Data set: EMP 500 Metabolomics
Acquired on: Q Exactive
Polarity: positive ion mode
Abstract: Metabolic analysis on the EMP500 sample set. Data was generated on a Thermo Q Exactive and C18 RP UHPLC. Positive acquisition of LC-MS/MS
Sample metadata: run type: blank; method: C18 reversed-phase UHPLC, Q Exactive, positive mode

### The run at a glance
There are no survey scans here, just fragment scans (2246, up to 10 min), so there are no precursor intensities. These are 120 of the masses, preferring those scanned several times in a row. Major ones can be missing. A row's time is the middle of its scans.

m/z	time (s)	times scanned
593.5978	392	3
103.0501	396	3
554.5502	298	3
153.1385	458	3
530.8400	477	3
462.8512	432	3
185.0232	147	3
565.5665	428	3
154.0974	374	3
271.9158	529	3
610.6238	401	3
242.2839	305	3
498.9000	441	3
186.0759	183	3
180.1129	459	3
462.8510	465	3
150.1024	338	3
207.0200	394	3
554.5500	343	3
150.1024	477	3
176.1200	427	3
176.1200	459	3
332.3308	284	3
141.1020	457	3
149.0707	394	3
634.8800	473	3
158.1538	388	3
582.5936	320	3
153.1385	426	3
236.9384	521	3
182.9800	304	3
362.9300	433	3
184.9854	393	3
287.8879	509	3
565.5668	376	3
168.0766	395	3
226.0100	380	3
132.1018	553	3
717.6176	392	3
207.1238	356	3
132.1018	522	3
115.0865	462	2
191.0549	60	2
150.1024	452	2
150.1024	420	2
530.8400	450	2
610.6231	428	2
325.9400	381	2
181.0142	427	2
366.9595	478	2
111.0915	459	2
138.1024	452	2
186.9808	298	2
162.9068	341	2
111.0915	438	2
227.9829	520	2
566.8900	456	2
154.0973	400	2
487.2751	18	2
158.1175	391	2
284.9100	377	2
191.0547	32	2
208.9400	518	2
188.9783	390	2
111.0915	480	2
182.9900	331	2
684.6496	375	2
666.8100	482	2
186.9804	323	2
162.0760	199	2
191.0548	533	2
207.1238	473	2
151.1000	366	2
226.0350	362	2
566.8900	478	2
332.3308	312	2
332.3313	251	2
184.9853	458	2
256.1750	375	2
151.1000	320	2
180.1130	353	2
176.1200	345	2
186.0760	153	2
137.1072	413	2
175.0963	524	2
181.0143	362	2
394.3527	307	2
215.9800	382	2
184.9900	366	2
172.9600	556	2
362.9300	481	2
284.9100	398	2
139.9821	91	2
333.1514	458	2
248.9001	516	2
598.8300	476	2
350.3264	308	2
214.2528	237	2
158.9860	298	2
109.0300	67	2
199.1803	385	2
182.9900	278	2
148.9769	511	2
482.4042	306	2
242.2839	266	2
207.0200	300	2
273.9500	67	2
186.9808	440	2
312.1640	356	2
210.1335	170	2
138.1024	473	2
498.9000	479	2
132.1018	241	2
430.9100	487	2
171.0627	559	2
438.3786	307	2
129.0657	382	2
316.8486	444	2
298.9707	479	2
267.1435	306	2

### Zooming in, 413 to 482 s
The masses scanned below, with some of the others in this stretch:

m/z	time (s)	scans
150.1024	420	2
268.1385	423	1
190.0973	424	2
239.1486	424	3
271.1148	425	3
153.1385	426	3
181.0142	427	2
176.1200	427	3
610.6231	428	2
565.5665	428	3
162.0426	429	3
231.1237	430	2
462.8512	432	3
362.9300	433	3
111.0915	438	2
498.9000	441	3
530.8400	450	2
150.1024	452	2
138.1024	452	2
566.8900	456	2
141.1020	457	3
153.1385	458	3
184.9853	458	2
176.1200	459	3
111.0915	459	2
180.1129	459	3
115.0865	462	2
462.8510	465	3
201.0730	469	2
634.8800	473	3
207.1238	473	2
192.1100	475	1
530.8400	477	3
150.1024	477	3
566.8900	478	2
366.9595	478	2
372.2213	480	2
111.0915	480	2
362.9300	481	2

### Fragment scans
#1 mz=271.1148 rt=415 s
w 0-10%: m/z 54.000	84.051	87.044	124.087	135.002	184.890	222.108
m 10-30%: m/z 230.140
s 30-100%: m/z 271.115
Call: Reads as inorganic or metal-containing ion. This scan alone may not settle the call. Estimated probability 0.74.

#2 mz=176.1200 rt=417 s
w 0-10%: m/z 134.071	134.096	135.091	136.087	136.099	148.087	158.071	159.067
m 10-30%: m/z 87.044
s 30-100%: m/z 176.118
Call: Tentative composition C10H14N3+. Estimated probability 0.84.
Fragment ions:
176.118 C10H14N3+ (precursor)
148.087 C8H10N3+ (C2H4 lost)
136.099 C8H12N2+•
136.087 C7H10N3+ (C3H4 lost)
135.091 C8H11N2+ (C2H3N lost)
134.096 C9H12N+ (CH2N2 lost)
134.071 C7H8N3+ (C3H6 lost)

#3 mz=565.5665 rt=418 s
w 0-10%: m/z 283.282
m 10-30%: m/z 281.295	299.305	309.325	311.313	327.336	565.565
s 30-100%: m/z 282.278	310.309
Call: Likely N-[2-(hexadecanoylamino)ethyl]octadecanamide, CCCCCCCCCCCCCCCCCC(=O)NCCNC(=O)CCCCCCCCCCCCCCC or a close isomer (C36H72N2O2, [M+H]+). Estimated probability 0.73.
Fragment ions:
565.565 C36H73N2O2+ (precursor)
327.336 C20H43N2O+
299.305 C18H39N2O+
282.278 C18H36NO+
281.295 C18H37N2+

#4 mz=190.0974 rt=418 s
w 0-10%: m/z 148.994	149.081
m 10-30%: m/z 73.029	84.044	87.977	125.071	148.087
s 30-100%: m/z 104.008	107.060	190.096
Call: Tentative composition C10H12N3O+.

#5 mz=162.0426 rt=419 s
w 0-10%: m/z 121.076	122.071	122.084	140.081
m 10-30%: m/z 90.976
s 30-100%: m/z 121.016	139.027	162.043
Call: No annotation.

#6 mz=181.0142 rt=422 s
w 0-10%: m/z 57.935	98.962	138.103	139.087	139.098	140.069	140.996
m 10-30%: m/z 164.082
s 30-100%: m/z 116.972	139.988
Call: Probably not a sample metabolite as such: nickel adduct ion, NiC6H9N3+. Estimated probability 0.54.

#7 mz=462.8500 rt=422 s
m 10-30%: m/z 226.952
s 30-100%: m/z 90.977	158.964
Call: Probably not a sample metabolite as such: salt cluster ion, C4H8O10Cl2Na6K+. Estimated probability 0.87.

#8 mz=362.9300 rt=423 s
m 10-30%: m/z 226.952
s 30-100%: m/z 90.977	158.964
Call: Reads as salt cluster ion. Estimated probability 0.97.

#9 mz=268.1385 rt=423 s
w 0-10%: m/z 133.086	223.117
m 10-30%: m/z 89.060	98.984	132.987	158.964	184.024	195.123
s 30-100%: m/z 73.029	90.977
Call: The ion is C10H22NO7+. This scan alone may not settle the call. Much of the strong signal is not assigned to this ion.

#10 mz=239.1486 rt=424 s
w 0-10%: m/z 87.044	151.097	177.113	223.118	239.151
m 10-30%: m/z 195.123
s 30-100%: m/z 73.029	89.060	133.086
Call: Likely pentaethylene glycol, OCCOCCOCCOCCOCCO (C10H22O6, [M+H]+). Estimated probability 0.88. Class: Organooxygen compounds.
Chance of each structure for C10H22O6 [M+H]+:
pentaethylene glycol, OCCOCCOCCOCCOCCO 0.88
other 0.12
Fragment ions:
239.151 C10H23O6+ (precursor)
223.118 C9H19O6+ (CH4 lost)
195.123 C8H19O5+ (C2H4O lost)
177.113 C8H17O4+ (piece *CCOCCOCCOCCO)
133.086 C6H13O3+ (piece *CCOCCOCCO)
89.060 C4H9O2+ (piece *CCOCCO)
73.029 C3H5O2+

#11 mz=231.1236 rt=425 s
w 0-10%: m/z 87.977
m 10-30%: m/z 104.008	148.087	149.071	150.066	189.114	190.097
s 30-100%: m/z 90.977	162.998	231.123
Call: The ion is C12H15N4O+. This scan alone may not settle the call.

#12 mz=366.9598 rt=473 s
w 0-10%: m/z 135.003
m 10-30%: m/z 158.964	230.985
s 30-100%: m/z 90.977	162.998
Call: Reads as inorganic or metal-containing ion. Estimated probability 0.80.

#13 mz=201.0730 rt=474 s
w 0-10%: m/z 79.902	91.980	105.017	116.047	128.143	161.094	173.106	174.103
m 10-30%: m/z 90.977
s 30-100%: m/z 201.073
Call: Tentative composition C7H14NaO5+. This scan alone may not settle the call.

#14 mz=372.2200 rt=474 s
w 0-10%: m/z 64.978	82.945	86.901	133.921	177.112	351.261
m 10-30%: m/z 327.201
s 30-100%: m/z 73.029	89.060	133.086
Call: Small ions: 133.086 C6H13O3+, 89.060 C4H9O2+, 73.029 C3H5O2+. Commonly read as 133.086 (polyethylene glycol unit), 89.060 (polyethylene glycol unit), though other structures fit. Candidate ion formulas, none certain: C19H34NO4S+ 0.21.

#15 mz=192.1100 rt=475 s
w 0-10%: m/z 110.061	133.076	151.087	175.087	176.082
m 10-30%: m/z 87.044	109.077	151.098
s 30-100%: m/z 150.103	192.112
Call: Small ions: 150.103 C8H12N3+.

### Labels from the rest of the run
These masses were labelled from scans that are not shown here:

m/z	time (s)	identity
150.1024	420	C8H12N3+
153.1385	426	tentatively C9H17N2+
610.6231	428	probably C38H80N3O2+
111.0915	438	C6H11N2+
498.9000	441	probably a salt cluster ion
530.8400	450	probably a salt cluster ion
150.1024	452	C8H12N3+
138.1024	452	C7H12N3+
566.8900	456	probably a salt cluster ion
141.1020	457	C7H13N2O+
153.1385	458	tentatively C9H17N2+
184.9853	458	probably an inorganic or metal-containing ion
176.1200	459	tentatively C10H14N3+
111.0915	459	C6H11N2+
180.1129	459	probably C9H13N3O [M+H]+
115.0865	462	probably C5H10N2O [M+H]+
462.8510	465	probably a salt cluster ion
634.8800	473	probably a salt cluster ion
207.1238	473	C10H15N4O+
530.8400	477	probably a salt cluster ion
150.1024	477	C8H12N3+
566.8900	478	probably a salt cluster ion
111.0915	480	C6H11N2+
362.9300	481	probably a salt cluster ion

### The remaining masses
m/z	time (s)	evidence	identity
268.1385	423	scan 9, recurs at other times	probably C10H22NO7+ (the spectrum may be mixed) (perhaps background, or a peak's tail)
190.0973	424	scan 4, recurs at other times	tentatively C10H12N3O+ (perhaps background, or a peak's tail)
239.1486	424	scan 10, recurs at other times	likely pentaethylene glycol, C10H22O6 [M+H]+, usually a lab contaminant (perhaps background, or a peak's tail)
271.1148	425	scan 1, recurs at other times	probably an inorganic or metal-containing ion (perhaps background, or a peak's tail)
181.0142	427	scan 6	probably a nickel adduct ion
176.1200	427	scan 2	tentatively C10H14N3+
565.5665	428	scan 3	likely N-[2-(hexadecanoylamino)ethyl]octadecanamide or an isomer, C36H72N2O2 [M+H]+, usually a lab contaminant
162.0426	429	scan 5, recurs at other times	unknown (perhaps background, or a peak's tail)
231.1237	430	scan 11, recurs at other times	probably C12H15N4O+ (perhaps background, or a peak's tail)
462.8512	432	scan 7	probably a salt cluster ion
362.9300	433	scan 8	probably a salt cluster ion
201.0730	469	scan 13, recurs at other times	tentatively C7H14NaO5+ (perhaps background, or a peak's tail)
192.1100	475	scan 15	unknown
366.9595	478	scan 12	probably an inorganic or metal-containing ion
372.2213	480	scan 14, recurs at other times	unknown (perhaps background, or a peak's tail)